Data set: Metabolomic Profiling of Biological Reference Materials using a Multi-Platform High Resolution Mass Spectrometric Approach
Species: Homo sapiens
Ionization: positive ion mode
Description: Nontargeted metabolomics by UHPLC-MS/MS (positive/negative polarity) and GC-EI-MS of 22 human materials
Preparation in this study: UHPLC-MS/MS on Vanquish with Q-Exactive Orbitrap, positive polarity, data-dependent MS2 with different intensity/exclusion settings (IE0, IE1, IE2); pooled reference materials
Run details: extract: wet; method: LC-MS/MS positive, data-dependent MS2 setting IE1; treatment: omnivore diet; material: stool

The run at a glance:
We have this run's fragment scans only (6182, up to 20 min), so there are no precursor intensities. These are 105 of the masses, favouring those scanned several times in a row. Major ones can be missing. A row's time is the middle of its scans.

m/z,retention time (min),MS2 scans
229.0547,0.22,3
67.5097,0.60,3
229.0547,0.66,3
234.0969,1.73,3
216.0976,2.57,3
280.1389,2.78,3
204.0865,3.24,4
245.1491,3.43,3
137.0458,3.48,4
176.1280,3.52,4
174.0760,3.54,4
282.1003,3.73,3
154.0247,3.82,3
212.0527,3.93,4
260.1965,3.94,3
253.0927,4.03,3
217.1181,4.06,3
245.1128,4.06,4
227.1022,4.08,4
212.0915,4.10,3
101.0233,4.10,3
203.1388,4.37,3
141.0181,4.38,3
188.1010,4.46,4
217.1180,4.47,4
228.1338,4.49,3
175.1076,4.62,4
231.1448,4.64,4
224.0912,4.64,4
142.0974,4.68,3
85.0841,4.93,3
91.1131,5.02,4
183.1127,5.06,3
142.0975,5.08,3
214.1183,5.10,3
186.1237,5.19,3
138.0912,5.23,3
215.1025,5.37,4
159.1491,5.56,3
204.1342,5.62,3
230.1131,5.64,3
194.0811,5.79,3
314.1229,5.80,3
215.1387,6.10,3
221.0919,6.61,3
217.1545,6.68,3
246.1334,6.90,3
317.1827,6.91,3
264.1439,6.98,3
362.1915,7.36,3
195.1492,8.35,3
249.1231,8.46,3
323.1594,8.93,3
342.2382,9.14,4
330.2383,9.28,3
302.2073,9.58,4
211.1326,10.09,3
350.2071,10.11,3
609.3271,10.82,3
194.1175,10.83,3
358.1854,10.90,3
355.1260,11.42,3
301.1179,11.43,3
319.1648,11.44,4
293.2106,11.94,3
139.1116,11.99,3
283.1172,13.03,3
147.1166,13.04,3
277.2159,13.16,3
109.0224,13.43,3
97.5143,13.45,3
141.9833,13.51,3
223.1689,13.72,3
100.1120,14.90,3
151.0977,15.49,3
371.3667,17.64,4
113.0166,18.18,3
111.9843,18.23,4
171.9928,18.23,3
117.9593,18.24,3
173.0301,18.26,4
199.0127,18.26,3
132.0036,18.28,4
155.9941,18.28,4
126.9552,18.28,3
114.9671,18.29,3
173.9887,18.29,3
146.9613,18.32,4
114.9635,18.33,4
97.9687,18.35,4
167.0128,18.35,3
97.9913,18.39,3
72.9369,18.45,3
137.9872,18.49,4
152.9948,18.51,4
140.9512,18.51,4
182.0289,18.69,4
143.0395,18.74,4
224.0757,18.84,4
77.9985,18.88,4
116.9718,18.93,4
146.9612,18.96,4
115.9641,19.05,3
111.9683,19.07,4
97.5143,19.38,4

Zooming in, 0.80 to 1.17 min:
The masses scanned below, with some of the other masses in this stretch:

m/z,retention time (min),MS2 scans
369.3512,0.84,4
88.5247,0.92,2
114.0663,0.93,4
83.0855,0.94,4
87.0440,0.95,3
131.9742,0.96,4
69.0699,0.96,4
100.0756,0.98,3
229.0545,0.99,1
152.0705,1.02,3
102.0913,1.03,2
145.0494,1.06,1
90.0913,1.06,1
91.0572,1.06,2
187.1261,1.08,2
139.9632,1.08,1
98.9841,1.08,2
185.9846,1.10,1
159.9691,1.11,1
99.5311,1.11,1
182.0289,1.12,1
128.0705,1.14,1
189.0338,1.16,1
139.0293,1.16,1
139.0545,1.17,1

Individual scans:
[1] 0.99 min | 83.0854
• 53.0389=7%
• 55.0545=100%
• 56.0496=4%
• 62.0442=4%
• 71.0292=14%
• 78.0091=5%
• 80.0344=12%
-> The ion is C6H11+.
Assigned peaks: 53.0389 C4H5+ loss of C2H6 | 55.0545 C4H7+ loss of C2H4
Ranked candidates for C6H12O [M+H-H2O]+: 3-Hexen-1-ol, CCC=CCCO: 0.23 | 1-hexen-3-ol, C=CC(O)CCC: 0.08 | Cyclohexanol, OC1CCCCC1: 0.06 | not listed: 0.63

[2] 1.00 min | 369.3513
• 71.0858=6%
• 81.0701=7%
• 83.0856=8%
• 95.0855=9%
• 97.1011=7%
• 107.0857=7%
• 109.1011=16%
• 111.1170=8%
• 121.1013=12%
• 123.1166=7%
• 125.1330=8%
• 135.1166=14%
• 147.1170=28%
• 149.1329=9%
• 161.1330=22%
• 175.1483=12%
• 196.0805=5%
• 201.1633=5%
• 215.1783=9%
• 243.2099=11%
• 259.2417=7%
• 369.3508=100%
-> The ion is C27H45+. Class: Steroids and steroid derivatives.
Assigned peaks: 71.0858 C5H11+ | 81.0701 C6H9+ | 83.0856 C6H11+ | 95.0855 C7H11+ | 97.1011 C7H13+ | 107.0857 C8H11+ | 109.1011 C8H13+ | 111.1170 C8H15+ | 121.1013 C9H13+ | 123.1166 C9H15+ | 125.1330 C9H17+ | 135.1166 C10H15+ | 147.1170 C11H15+ | 149.1329 C11H17+ | 161.1330 C12H17+ | 175.1483 C13H19+ loss of C14H26 | 201.1633 C15H21+ loss of C12H24 | 243.2099 C18H27+ loss of C9H18 | 259.2417 C19H31+ loss of C8H14 | 369.3508 C27H45+ precursor

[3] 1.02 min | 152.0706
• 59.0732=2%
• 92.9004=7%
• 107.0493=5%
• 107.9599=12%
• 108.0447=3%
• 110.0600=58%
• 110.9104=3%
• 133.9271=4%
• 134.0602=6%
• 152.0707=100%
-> The ion is C8H10NO2+.
Assigned peaks: 107.0493 C7H7O+ loss of CH3NO | 108.0447 C6H6NO+ loss of C2H4O | 110.0600 C6H8NO+ loss of C2H2O | 134.0602 C8H8NO+ loss of H2O | 152.0707 C8H10NO2+ precursor

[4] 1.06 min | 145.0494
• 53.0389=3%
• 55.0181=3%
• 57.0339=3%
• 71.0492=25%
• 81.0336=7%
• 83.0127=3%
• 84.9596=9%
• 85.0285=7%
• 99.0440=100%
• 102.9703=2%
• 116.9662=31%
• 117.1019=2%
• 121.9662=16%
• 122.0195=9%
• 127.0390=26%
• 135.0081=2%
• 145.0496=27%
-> The ion is C6H9O4+.
Assigned peaks: 71.0492 C4H7O+ loss of C2H2O3 | 81.0336 C5H5O+ loss of CH2O2 + H2O | 85.0285 C4H5O2+ loss of C2H4O2 | 99.0440 C5H7O2+ loss of CH2O2 | 127.0390 C6H7O3+ loss of H2O | 145.0496 C6H9O4+ precursor

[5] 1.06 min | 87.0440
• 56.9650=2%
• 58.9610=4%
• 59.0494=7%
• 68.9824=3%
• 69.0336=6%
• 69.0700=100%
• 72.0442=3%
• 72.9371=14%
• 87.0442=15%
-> C4H7O2+; most likely C4H6O2 as [M+H]+. No structure assigned. Some main peaks are unassigned, so the spectrum may be mixed.

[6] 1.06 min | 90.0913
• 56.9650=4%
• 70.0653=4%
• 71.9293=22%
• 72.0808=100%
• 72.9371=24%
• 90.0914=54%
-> [M+H]+ of C4H11NO; a weak lead is Dimethylethanolamine, CN(C)CCO or something close to it. Class: Organonitrogen compounds.
Assigned peaks: 72.0808 C4H10N+ loss of H2O | 90.0914 C4H12NO+ precursor
Ranked candidates for C4H11NO [M+H]+: Dimethylethanolamine, CN(C)CCO: 0.48 | not listed: 0.52

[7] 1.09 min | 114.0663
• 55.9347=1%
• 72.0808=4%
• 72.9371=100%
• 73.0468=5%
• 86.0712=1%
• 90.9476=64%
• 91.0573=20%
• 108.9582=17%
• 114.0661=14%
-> Ion formula probably C4H8N3O+. The call may need more than this one scan. Some main peaks are unassigned, so the spectrum may be mixed.

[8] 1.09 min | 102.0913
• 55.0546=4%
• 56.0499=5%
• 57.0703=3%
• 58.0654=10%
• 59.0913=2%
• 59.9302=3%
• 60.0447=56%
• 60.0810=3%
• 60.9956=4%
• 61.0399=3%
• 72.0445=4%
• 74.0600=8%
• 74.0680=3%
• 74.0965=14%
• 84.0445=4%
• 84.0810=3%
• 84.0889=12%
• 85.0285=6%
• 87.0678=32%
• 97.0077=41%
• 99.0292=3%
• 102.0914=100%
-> The ion is C5H12NO+.
Assigned peaks: 55.0546 C4H7+ loss of CH5NO | 56.0499 C3H6N+ loss of C2H6O | 57.0703 C4H9+ loss of CH3NO | 58.0654 C3H8N+ loss of C2H4O | 60.0447 C2H6NO+ loss of C3H6 | 60.0810 C3H10N+ loss of C2H2O | 72.0445 C3H6NO+ loss of C2H6 | 74.0600 C3H8NO+ loss of C2H4 | 74.0965 C4H12N+ loss of CO | 84.0810 C5H10N+ loss of H2O | 102.0914 C5H12NO+ precursor

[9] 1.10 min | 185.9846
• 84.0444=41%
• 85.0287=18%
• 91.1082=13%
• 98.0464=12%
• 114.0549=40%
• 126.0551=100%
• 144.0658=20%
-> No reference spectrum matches. Formula: undetermined.

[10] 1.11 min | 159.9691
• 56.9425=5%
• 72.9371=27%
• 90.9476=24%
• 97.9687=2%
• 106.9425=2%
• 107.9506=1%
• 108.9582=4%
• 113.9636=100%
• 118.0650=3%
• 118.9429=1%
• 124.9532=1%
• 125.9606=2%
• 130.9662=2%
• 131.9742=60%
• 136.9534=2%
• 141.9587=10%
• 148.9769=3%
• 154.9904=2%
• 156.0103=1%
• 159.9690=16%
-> Likely inorganic or metal-containing ion.

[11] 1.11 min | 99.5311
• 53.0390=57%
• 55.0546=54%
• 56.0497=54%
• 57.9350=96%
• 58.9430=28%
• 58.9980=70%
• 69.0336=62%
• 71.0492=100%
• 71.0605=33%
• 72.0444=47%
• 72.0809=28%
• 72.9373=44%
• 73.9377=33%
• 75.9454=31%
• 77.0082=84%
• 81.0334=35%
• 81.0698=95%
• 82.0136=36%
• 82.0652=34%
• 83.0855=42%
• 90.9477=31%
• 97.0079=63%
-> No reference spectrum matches. Formula: undetermined.

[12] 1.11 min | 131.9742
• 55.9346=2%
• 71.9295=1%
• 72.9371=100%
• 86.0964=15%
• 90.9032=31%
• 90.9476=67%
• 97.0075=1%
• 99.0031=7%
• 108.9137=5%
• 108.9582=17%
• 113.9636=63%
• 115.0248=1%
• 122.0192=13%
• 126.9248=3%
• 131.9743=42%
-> Likely inorganic or metal-containing ion.

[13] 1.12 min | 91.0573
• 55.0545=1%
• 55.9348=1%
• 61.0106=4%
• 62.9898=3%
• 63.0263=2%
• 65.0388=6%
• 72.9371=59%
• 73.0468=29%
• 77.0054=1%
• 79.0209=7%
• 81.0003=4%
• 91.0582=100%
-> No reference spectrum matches. Formula: undetermined. Neutral losses: H2O to 73.0468.

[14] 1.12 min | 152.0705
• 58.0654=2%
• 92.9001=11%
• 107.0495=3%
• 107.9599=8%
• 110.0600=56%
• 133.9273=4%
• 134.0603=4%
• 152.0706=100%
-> The ion is C8H10NO2+.
Assigned peaks: 107.0495 C7H7O+ loss of CH3NO | 110.0600 C6H8NO+ loss of C2H2O | 134.0603 C8H8NO+ loss of H2O | 152.0706 C8H10NO2+ precursor

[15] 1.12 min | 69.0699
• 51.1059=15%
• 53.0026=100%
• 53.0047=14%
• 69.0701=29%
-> The ion is C5H9+. Another ion of the same compound would help confirm this.

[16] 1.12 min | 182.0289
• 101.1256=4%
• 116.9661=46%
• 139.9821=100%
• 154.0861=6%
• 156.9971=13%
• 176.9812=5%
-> Likely inorganic or metal-containing ion.

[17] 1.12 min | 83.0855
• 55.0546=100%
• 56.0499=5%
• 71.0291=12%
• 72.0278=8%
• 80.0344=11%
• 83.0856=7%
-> The ion is C6H11+.
Assigned peaks: 55.0546 C4H7+ loss of C2H4 | 83.0856 C6H11+ precursor
Ranked candidates for C6H12O [M+H-H2O]+: 3-Hexen-1-ol, CCC=CCCO: 0.23 | 1-hexen-3-ol, C=CC(O)CCC: 0.08 | Cyclohexanol, OC1CCCCC1: 0.06 | not listed: 0.63

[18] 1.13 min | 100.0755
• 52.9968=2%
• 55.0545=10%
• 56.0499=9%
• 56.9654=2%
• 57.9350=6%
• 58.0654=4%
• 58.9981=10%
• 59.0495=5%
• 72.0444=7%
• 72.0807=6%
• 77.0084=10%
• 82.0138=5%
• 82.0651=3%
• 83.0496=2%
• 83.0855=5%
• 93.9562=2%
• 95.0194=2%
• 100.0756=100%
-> The ion is C5H10NO+.

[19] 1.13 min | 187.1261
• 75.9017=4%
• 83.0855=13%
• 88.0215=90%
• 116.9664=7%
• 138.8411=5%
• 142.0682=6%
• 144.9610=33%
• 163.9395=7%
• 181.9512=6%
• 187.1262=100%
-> C9H19N2S+; most likely C9H18N2S as [M+H]+. No structure assigned. This scan alone may not settle the call.
Assigned peaks: 83.0855 C6H11+ loss of C3H8N2S | 88.0215 C3H6NS+ loss of C6H13N | 142.0682 C7H12NS+ loss of C2H7N | 187.1262 C9H19N2S+ precursor
Ranked candidates for C9H18N2S [M+H]+: 3-cyclohexyl-1,1-dimethylthiourea, CN(C)C(=S)NC1CCCCC1: 0.10 | 3-butyl-2,3,6,7-tetrahydro-1,4-thiazepin-5-amine, CCCCC1CSCCC(N)=N1: 0.03 | not listed: 0.87

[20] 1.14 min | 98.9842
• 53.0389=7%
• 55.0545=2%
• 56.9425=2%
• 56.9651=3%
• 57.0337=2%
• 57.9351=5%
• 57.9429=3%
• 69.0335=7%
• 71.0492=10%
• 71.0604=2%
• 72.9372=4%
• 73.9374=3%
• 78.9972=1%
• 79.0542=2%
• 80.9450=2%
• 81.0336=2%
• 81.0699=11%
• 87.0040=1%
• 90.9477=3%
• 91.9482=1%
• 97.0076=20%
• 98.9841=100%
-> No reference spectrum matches. Formula: undetermined.

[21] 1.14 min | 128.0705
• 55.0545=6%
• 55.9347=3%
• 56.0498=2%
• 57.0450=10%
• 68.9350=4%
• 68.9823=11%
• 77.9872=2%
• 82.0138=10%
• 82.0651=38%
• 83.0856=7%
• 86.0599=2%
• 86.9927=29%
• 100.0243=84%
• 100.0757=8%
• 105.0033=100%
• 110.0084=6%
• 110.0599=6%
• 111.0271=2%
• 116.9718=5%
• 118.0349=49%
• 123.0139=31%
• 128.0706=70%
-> Ion formula probably C6H10NO2+. Some main peaks are unassigned, so the spectrum may be mixed.

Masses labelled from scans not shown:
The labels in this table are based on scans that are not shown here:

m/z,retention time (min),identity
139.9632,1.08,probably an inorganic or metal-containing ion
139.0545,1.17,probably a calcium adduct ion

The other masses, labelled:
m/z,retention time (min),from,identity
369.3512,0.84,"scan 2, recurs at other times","C27H45+ (perhaps background, or a peak's tail)"
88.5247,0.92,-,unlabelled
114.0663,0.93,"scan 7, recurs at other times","tentatively C4H8N3O+ (the spectrum may be mixed) (perhaps background, or a peak's tail)"
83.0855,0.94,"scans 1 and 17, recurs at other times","C6H11+ (perhaps background, or a peak's tail)"
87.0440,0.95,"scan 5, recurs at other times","probably C4H6O2 [M+H]+ (the spectrum may be mixed) (perhaps background, or a peak's tail)"
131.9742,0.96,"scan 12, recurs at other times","probably an inorganic or metal-containing ion (perhaps background, or a peak's tail)"
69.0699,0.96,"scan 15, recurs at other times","probably C5H9+ (perhaps background, or a peak's tail)"
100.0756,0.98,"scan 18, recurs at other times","probably C5H10NO+ (perhaps background, or a peak's tail)"
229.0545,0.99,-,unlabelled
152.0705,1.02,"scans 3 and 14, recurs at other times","C8H10NO2+ (perhaps background, or a peak's tail)"
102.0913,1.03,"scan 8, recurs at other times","C5H12NO+ (perhaps background, or a peak's tail)"
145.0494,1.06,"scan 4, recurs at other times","C6H9O4+ (perhaps background, or a peak's tail)"
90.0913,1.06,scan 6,"tentatively Dimethylethanolamine or an isomer, C4H11NO [M+H]+"
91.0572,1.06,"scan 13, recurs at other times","unlabelled (perhaps background, or a peak's tail)"
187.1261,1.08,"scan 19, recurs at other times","probably C9H18N2S [M+H]+ (perhaps background, or a peak's tail)"
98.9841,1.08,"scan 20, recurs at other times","unlabelled (perhaps background, or a peak's tail)"
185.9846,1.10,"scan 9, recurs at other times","unlabelled (perhaps background, or a peak's tail)"
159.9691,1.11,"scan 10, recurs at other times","probably an inorganic or metal-containing ion (perhaps background, or a peak's tail)"
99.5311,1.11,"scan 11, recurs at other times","unlabelled (perhaps background, or a peak's tail)"
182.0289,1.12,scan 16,probably an inorganic or metal-containing ion
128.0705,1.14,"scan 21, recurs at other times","tentatively C6H10NO2+ (the spectrum may be mixed) (perhaps background, or a peak's tail)"
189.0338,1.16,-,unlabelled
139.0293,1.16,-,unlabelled